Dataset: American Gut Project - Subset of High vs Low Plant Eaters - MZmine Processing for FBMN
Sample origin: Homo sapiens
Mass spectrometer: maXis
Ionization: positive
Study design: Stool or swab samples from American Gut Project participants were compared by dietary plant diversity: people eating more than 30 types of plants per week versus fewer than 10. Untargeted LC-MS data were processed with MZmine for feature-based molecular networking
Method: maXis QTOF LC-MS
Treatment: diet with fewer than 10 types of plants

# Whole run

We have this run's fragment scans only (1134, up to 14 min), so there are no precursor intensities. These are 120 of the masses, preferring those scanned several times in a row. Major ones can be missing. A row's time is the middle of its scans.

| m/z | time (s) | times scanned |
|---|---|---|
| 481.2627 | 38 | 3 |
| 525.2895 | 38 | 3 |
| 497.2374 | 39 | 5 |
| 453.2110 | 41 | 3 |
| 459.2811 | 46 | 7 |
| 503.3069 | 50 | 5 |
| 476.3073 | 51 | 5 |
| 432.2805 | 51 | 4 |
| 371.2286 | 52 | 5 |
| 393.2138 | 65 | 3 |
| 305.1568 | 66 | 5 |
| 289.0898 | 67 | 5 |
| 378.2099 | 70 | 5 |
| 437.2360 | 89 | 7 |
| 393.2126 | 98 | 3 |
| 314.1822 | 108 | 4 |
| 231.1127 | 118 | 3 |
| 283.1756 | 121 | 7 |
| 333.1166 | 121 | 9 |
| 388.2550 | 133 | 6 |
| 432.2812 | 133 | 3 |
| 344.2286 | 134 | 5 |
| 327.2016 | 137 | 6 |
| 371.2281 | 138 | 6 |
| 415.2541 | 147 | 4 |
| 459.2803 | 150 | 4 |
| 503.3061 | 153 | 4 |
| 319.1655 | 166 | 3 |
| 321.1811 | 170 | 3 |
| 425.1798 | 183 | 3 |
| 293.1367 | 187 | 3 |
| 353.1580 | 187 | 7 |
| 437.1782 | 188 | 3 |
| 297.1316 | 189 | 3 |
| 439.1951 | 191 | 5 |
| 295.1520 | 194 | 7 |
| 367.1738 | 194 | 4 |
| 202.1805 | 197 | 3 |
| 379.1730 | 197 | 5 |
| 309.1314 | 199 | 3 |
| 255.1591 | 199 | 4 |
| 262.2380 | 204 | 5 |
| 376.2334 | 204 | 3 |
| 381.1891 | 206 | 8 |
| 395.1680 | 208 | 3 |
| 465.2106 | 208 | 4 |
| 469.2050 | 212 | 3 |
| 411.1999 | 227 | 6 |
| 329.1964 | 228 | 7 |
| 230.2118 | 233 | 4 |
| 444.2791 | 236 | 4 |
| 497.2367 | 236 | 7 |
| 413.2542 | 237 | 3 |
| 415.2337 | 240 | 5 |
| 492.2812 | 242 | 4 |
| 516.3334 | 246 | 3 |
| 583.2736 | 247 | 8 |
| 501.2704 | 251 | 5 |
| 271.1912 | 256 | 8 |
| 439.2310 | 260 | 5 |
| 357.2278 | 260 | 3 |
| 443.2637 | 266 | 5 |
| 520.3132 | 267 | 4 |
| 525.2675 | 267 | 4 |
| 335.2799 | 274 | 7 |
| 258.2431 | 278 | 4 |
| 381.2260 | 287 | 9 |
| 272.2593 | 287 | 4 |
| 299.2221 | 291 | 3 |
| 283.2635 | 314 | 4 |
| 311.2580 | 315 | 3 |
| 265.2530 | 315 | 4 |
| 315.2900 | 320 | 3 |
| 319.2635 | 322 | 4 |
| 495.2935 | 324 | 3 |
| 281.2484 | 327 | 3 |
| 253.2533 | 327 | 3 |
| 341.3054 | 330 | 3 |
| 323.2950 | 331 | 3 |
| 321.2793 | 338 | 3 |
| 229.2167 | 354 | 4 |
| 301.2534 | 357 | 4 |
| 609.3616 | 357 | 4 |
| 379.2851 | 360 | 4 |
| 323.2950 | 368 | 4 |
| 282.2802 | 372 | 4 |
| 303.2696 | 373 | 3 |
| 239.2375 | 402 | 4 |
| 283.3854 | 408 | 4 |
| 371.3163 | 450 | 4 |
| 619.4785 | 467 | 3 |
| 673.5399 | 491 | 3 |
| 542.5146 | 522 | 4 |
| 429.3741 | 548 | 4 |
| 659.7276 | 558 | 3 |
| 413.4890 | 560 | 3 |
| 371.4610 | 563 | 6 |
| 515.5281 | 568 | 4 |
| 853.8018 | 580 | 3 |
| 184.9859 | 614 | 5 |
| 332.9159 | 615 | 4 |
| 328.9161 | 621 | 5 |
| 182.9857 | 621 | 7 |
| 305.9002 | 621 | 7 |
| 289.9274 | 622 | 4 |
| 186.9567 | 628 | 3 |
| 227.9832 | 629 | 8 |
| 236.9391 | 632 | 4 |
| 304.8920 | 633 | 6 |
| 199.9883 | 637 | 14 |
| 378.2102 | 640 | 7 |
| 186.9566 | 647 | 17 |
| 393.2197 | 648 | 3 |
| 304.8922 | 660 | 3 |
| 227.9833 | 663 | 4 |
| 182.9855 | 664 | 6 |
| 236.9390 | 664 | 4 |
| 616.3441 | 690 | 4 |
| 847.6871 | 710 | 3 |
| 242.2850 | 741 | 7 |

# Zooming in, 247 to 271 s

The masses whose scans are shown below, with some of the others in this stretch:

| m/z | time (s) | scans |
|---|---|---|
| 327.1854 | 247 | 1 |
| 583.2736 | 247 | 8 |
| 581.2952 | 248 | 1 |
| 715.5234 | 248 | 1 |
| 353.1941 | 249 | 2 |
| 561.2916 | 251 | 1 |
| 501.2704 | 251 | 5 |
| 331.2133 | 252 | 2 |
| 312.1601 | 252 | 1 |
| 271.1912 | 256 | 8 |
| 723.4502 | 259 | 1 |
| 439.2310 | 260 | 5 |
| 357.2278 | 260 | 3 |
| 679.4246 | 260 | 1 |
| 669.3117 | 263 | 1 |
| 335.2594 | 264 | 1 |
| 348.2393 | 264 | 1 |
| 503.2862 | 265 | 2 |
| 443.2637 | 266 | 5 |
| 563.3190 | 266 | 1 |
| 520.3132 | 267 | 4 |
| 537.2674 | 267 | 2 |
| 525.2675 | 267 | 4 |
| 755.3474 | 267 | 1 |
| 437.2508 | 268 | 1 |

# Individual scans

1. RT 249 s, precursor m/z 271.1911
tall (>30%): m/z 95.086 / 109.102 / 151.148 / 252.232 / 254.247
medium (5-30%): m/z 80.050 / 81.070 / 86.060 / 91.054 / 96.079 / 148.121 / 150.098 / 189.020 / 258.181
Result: Ion formula C15H27O4+; adduct and structure open. This scan alone may not settle the call.

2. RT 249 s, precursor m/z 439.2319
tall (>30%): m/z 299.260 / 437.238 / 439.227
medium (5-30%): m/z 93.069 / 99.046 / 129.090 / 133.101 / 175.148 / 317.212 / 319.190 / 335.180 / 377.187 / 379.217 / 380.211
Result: Tentative composition C21H36NaO8+. This scan alone may not settle the call.

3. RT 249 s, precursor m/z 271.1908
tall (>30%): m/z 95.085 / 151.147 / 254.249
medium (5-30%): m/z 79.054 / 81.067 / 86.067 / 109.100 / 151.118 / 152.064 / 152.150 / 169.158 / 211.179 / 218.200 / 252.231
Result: Ion formula C15H27O4+; adduct and structure open. This scan alone may not settle the call. (p = 0.92).
Peak assignments:
- m/z 169.158 C11H21O+ loss of C4H6O3
- m/z 151.147 C11H19+ loss of C4H8O4
- m/z 109.100 C8H13+ loss of C7H14O4
- m/z 95.085 C7H11+ loss of C8H16O4
- m/z 79.054 C6H7+ loss of C9H20O4
Ranked candidates for C15H26O4 [M+H]+:
- CC(=O)OCCC1C(C)(C)CCCC1(C)OC(C)=O (0.13)
- methyl 2-acetyloxy-1-hexylcyclopentane-1-carboxylate, CCCCCCC1(C(=O)OC)CCCC1OC(C)=O (0.04)
- 4,4-dimethyl-2-octyl-5-oxooxolane-3-carboxylic acid, CCCCCCCCC1OC(=O)C(C)(C)C1C(=O)O (0.03)
- none of these (0.80)

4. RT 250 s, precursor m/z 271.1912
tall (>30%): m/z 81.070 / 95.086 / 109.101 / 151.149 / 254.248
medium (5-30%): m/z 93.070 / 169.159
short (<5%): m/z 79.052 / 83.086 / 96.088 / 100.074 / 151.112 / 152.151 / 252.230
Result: Likely formula C15H26O4 ([M+H]+, ion C15H27O4+). (p = 0.90).
Peak assignments:
- m/z 169.159 C11H21O+ loss of C4H6O3
- m/z 151.149 C11H19+ loss of C4H8O4
- m/z 109.101 C8H13+ loss of C7H14O4
- m/z 95.086 C7H11+ loss of C8H16O4
- m/z 93.070 C7H9+ loss of C8H18O4
- m/z 81.070 C6H9+ loss of C9H18O4
Ranked candidates for C15H26O4 [M+H]+:
- [(Z)-2-acetyloxyundec-5-enyl] acetate, CCCCCC=CCCC(COC(C)=O)OC(C)=O (0.08)
- CC(=O)OCCC1C(C)(C)CCCC1(C)OC(C)=O (0.04)
- CCCCCC=CCC(CCOC(C)=O)OC(C)=O (in silico) (0.03)
- none of these (0.85)

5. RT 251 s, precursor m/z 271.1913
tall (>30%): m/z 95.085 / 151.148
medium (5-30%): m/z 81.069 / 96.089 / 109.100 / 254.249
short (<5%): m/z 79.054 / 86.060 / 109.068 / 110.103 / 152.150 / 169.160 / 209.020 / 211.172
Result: Likely formula C15H26O4 ([M+H]+, ion C15H27O4+). (p = 0.91).
Peak assignments:
- m/z 151.148 C11H19+ loss of C4H8O4
- m/z 109.100 C8H13+ loss of C7H14O4
- m/z 95.085 C7H11+ loss of C8H16O4
- m/z 81.069 C6H9+ loss of C9H18O4
Ranked candidates for C15H26O4 [M+H]+:
- [(Z)-2-acetyloxyundec-5-enyl] acetate, CCCCCC=CCCC(COC(C)=O)OC(C)=O (0.08)
- CC(=O)OCCC1C(C)(C)CCCC1(C)OC(C)=O (0.04)
- CCCCCC=CCC(CCOC(C)=O)OC(C)=O (in silico) (0.03)
- none of these (0.85)

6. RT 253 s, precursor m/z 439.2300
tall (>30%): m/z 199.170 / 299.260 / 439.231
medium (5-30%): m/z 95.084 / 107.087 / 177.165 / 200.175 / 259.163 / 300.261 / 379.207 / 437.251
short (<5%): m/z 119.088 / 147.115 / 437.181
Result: Tentative composition C21H36NaO8+.

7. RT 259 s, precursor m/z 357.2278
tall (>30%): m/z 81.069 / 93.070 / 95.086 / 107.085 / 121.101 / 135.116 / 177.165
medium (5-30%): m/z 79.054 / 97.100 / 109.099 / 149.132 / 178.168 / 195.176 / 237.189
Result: Likely formula C19H32O6 ([M+H]+, ion C19H33O6+). (p = 0.96).
Peak assignments:
- m/z 149.132 C11H17+
- m/z 135.116 C10H15+
- m/z 121.101 C9H13+
- m/z 107.085 C8H11+
- m/z 95.086 C7H11+
- m/z 93.070 C7H9+
- m/z 81.069 C6H9+
- m/z 79.054 C6H7+

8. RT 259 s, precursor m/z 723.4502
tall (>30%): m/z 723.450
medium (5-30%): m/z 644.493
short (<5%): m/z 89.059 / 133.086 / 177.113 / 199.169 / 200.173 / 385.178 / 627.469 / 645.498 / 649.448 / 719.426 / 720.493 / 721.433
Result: Losses from the precursor: C2H2O3 to 649.448. Small ions: 133.086 C6H13O3+, 89.059 C4H9O2+.

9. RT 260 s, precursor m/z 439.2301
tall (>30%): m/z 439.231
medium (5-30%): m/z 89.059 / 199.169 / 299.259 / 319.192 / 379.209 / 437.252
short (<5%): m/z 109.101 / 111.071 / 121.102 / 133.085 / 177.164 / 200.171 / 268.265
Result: Likely formula C21H36O8 ([M+Na]+, ion C21H36NaO8+). (p = 0.88). Class: Carboxylic acids and derivatives.
Peak assignments:
- m/z 439.231 precursor
- m/z 379.209 C19H32NaO6+ loss of C2H4O2
- m/z 319.192 C19H27O4+
- m/z 299.259 C18H35O3+ loss of C3HNaO5
- m/z 199.169 C12H23O2+
- m/z 177.164 C13H21+
- m/z 133.085 C6H13O3+
- m/z 109.101 C8H13+
- m/z 89.059 C4H9O2+
Ranked candidates for C21H36O8 [M+Na]+:
- [(2S,3S,4R)-2,3,4-triacetyloxytridecyl] acetate, CCCCCCCCCC(OC(C)=O)C(OC(C)=O)C(COC(C)=O)OC(C)=O (0.16)
- [7-acetyloxy-4,4-bis(3-acetyloxypropyl)heptyl] acetate, CC(=O)OCCCC(CCCOC(C)=O)(CCCOC(C)=O)CCCOC(C)=O (0.09)
- none of these (0.75)

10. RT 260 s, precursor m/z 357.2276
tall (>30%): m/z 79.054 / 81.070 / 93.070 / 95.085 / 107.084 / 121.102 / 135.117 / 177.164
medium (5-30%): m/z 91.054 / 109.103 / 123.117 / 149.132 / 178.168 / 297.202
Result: Likely formula C19H32O6 ([M+H]+, ion C19H33O6+). (p = 0.96).
Peak assignments:
- m/z 177.164 C13H21+ loss of C6H12O6
- m/z 149.132 C11H17+
- m/z 135.117 C10H15+
- m/z 123.117 C9H15+
- m/z 121.102 C9H13+
- m/z 107.084 C8H11+
- m/z 95.085 C7H11+
- m/z 93.070 C7H9+
- m/z 91.054 C7H7+
- m/z 81.070 C6H9+
- m/z 79.054 C6H7+

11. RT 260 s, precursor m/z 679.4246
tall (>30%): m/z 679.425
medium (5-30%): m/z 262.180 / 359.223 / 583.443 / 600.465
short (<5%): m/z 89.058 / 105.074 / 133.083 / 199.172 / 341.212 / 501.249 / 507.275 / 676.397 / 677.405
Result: Tentative composition C32H64NaO13+. This ion alone may not settle the call.

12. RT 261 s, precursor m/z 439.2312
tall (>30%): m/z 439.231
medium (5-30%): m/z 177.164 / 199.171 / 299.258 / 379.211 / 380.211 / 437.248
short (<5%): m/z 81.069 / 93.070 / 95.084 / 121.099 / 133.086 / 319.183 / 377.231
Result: Likely formula C21H36O8 ([M+Na]+, ion C21H36NaO8+). (p = 0.96).
Peak assignments:
- m/z 439.231 precursor
- m/z 377.231 C20H34NaO5+ loss of CH2O3
- m/z 299.258 C18H35O3+ loss of C3HNaO5
- m/z 177.164 C13H21+
- m/z 133.086 C6H13O3+
- m/z 95.084 C7H11+
- m/z 93.070 C7H9+
- m/z 81.069 C6H9+

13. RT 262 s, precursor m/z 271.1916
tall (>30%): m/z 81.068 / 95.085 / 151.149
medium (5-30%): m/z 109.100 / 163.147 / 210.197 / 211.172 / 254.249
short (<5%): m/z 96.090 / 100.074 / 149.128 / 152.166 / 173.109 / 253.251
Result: Ion formula C15H27O4+; adduct and structure open. This scan alone may not settle the call. (p = 0.94).
Peak assignments:
- m/z 151.149 C11H19+ loss of C4H8O4
- m/z 109.100 C8H13+ loss of C7H14O4
- m/z 95.085 C7H11+ loss of C8H16O4

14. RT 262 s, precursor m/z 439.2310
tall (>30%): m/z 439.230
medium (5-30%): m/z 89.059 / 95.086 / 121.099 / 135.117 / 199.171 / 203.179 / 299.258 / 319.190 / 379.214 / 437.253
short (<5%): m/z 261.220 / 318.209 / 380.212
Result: Tentative composition C21H36NaO8+. This scan alone may not settle the call.

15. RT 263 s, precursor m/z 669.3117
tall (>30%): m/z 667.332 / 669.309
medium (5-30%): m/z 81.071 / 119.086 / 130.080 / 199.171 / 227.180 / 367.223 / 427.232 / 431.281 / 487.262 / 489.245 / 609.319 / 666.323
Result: Tentative composition C31H50NaO14+. This scan alone may not settle the call.

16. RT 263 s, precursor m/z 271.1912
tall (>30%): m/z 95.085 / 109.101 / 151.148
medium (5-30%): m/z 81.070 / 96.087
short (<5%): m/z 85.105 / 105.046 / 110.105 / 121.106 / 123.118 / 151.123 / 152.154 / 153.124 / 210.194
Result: Likely formula C15H26O4 ([M+H]+, ion C15H27O4+). (p = 0.86).
Peak assignments:
- m/z 151.148 C11H19+ loss of C4H8O4
- m/z 109.101 C8H13+ loss of C7H14O4
- m/z 95.085 C7H11+ loss of C8H16O4
- m/z 81.070 C6H9+ loss of C9H18O4

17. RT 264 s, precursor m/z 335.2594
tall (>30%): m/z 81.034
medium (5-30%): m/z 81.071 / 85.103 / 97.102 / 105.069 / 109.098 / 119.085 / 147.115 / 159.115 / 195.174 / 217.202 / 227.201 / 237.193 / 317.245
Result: Tentative composition C21H35O3+. (p = 0.73).
Peak assignments:
- m/z 227.201 C14H27O2+ loss of C7H8O
- m/z 195.174 C13H23O+ loss of C8H12O2
- m/z 119.085 C9H11+
- m/z 105.069 C8H9+
- m/z 97.102 C7H13+
- m/z 81.034 C5H5O+

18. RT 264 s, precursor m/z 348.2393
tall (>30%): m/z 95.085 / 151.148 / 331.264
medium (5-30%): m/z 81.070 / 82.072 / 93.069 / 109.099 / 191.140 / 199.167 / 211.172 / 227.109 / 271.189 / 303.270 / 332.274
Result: Tentative composition C17H34NO6+. This scan alone may not settle the call. Some main peaks are unassigned, so the spectrum may be mixed.

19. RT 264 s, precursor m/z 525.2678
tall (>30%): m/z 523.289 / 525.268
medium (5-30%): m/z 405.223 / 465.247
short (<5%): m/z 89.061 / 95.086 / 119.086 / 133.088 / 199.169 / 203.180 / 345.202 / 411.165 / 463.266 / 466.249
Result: Tentative composition C25H42NaO10+. This ion alone may not settle the call.

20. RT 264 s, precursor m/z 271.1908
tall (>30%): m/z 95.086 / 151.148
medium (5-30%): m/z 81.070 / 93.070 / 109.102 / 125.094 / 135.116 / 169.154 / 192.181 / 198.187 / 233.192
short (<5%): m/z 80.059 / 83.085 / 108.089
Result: Likely formula C15H26O4 ([M+H]+, ion C15H27O4+). (p = 0.89).
Peak assignments:
- m/z 151.148 C11H19+ loss of C4H8O4
- m/z 135.116 C10H15+ loss of C5H12O4
- m/z 109.102 C8H13+ loss of C7H14O4
- m/z 95.086 C7H11+ loss of C8H16O4
- m/z 93.070 C7H9+ loss of C8H18O4
- m/z 83.085 C6H11+ loss of C9H16O4
- m/z 81.070 C6H9+ loss of C9H18O4
Ranked candidates for C15H26O4 [M+H]+:
- [(Z)-2-acetyloxyundec-5-enyl] acetate, CCCCCC=CCCC(COC(C)=O)OC(C)=O (0.08)
- CC(=O)OCCC1C(C)(C)CCCC1(C)OC(C)=O (0.04)
- CCCCCC=CCC(CCOC(C)=O)OC(C)=O (in silico) (0.03)
- none of these (0.85)

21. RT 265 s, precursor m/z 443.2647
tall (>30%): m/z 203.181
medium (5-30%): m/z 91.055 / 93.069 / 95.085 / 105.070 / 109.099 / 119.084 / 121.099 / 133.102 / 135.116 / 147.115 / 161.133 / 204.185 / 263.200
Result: Tentative composition C23H39O8+. This scan alone may not settle the call.

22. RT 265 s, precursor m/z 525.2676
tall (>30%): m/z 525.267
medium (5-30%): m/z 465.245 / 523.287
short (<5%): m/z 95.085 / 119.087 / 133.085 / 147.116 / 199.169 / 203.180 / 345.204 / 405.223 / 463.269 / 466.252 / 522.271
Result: Likely formula C25H42O10 ([M+Na]+, ion C25H42NaO10+). This ion alone may not settle the call. (p = 0.73).
Peak assignments:
- m/z 525.267 precursor
- m/z 465.245 C23H38NaO8+ loss of C2H4O2
- m/z 405.223 C21H34NaO6+ loss of C4H8O4
- m/z 345.204 C19H30NaO4+ loss of C6H12O6
- m/z 203.180 C15H23+
- m/z 199.169 C12H23O2+
- m/z 147.116 C11H15+
- m/z 133.085 C6H13O3+
- m/z 95.085 C7H11+

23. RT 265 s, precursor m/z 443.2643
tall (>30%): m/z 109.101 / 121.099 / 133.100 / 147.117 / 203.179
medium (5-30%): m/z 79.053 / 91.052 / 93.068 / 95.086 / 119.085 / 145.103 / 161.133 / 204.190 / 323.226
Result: Likely formula C23H38O8 ([M+H]+, ion C23H39O8+). (p = 0.88).
Peak assignments:
- m/z 203.179 C15H23+
- m/z 161.133 C12H17+
- m/z 147.117 C11H15+
- m/z 133.100 C10H13+
- m/z 119.085 C9H11+
- m/z 109.101 C8H13+
- m/z 95.086 C7H11+

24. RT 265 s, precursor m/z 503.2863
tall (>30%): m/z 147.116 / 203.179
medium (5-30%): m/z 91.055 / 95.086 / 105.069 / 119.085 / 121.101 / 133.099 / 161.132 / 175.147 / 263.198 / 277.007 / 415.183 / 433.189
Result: Elutes with scan 22, and together they fit one molecule, C25H42O10, as [M+Na]+ there and [M+H]+ here. Going by this scan only: Tentative formulas, best first: C25H43O10+, score 0.30. Small ions: 161.132 C12H17+, 147.116 C11H15+, 121.101 C9H13+, 119.085 C9H11+, 105.069 C8H9+, 95.086 C7H11+, 91.055 C7H7+.

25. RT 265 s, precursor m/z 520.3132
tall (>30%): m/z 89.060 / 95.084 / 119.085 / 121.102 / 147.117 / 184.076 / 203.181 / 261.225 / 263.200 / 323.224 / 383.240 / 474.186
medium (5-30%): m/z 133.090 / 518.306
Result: Appears at about the same time as scan 22, and the two masses fit one molecule, C25H42O10, as [M+Na]+ there and [M+NH4]+ here. Going by this scan only: Small ions: 147.117 C11H15+, 121.102 C9H13+, 119.085 C9H11+, 89.060 C4H9O2+.

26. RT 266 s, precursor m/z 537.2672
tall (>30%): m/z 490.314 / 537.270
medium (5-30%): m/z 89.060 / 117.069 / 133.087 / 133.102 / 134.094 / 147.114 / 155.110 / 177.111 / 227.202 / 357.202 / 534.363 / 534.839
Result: Losses from the precursor: C6H12O6 to 357.202. Small ions: 133.102 C10H13+, 117.069 C9H9+, 89.060 C4H9O2+.

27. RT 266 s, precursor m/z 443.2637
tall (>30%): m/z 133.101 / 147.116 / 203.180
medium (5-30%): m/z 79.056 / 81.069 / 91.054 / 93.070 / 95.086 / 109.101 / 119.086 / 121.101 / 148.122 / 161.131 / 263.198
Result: Tentative composition C23H39O8+. (p = 0.56).
Peak assignments:
- m/z 203.180 C15H23+
- m/z 147.116 C11H15+
- m/z 133.101 C10H13+
- m/z 121.101 C9H13+
- m/z 109.101 C8H13+
- m/z 95.086 C7H11+
- m/z 93.070 C7H9+
- m/z 91.054 C7H7+
- m/z 81.069 C6H9+
Ranked candidates for C23H38O8 [M+H]+:
- Cochliobolin E, CC(=O)OCC1C2C(COC3OC(CO)C(O)C(O)C3O)=C(C)C1(C)CCC2C(C)C (0.11)
- none of these (0.89)

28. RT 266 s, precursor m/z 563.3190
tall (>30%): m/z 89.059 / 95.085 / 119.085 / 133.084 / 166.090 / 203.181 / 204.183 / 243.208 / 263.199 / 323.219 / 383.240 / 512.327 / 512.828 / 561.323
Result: Tentative composition C29H48NaO9+.

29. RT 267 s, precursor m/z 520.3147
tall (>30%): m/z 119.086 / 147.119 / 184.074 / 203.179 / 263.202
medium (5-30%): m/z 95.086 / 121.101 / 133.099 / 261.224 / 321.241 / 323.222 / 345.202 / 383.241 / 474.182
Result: Elutes with scan 22, and together they fit one molecule, C25H42O10, as [M+Na]+ there and [M+NH4]+ here. From this scan alone: Small ions: 121.101 C9H13+.

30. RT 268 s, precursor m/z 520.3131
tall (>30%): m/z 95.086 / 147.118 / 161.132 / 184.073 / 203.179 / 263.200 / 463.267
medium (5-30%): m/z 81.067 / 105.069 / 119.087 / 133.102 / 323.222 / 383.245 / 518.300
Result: Appears at about the same time as scan 22, and the two masses fit one molecule, C25H42O10, as [M+Na]+ there and [M+NH4]+ here. Without that clue: Small ions: 161.132 C12H17+, 105.069 C8H9+, 95.086 C7H11+.

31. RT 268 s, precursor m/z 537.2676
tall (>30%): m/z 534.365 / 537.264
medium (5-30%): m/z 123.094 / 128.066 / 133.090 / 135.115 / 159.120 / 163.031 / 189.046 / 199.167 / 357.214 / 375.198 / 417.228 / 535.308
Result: Tentative composition C26H42NaO10+. This scan alone may not settle the call.

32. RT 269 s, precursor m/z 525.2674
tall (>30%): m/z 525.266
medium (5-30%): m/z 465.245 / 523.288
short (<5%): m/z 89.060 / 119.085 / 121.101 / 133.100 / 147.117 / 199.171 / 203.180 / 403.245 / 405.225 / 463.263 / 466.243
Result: Tentative composition C25H42NaO10+. This ion alone may not settle the call. (p = 0.64).
Peak assignments:
- m/z 525.266 precursor
- m/z 465.245 C23H38NaO8+ loss of C2H4O2
- m/z 463.263 C24H40NaO7+ loss of CH2O3
- m/z 203.180 C15H23+
- m/z 147.117 C11H15+
- m/z 133.100 C10H13+
- m/z 121.101 C9H13+
- m/z 119.085 C9H11+
- m/z 89.060 C4H9O2+

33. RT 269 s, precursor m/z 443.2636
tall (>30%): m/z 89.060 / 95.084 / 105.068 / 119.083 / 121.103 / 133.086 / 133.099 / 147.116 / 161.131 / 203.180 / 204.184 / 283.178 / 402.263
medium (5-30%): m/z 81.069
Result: Tentative composition C23H39O8+. (p = 0.84). Class: Prenol lipids.
Peak assignments:
- m/z 203.180 C15H23+
- m/z 161.131 C12H17+
- m/z 147.116 C11H15+
- m/z 133.086 C6H13O3+
- m/z 95.084 C7H11+
- m/z 89.060 C4H9O2+
Ranked candidates for C23H38O8 [M+H]+:
- Cochliobolin E, CC(=O)OCC1C2C(COC3OC(CO)C(O)C(O)C3O)=C(C)C1(C)CCC2C(C)C (0.21)
- none of these (0.79)

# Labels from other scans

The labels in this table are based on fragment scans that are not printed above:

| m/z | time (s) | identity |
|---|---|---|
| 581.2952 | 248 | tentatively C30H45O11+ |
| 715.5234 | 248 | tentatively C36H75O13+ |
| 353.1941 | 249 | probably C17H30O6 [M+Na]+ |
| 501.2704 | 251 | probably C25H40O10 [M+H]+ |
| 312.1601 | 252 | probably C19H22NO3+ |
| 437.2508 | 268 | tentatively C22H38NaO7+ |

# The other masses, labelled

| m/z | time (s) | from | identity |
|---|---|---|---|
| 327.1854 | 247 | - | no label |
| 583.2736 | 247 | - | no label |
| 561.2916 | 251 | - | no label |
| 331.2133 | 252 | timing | probably [M+H]+ of the molecule that gives 353.1941 (C17H30O6) |
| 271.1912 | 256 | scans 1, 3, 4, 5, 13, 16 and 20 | probably C15H26O4 [M+H]+ |
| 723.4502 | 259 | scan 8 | no label |
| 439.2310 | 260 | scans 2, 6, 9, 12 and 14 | probably C21H36O8 [M+Na]+ |
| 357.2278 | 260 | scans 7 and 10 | probably C19H32O6 [M+H]+ |
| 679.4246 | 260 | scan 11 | tentatively C32H64NaO13+ |
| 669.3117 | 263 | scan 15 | tentatively C31H50NaO14+ |
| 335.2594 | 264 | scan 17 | tentatively C21H35O3+ |
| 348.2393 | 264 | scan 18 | tentatively C17H34NO6+ (the spectrum may be mixed) |
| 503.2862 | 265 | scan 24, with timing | probably [M+H]+ of the molecule that gives 525.2675 (C25H42O10) |
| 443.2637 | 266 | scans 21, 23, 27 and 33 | probably C23H38O8 [M+H]+ |
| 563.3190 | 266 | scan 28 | tentatively C29H48NaO9+ |
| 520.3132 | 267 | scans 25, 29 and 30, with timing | probably [M+NH4]+ of the molecule that gives 525.2675 (C25H42O10) |
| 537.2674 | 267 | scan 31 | tentatively C26H42NaO10+ |
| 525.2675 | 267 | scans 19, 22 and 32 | probably C25H42O10 [M+Na]+ |
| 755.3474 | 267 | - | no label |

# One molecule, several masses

- At 249 s, 2 masses probably come from one molecule, C17H30O6: 353.1941 [M+Na]+ and 331.2133 [M+H]+.
- At 267 s, 3 masses probably come from one molecule, C25H42O10: 525.2675 [M+Na]+, 503.2862 [M+H]+ and 520.3132 [M+NH4]+.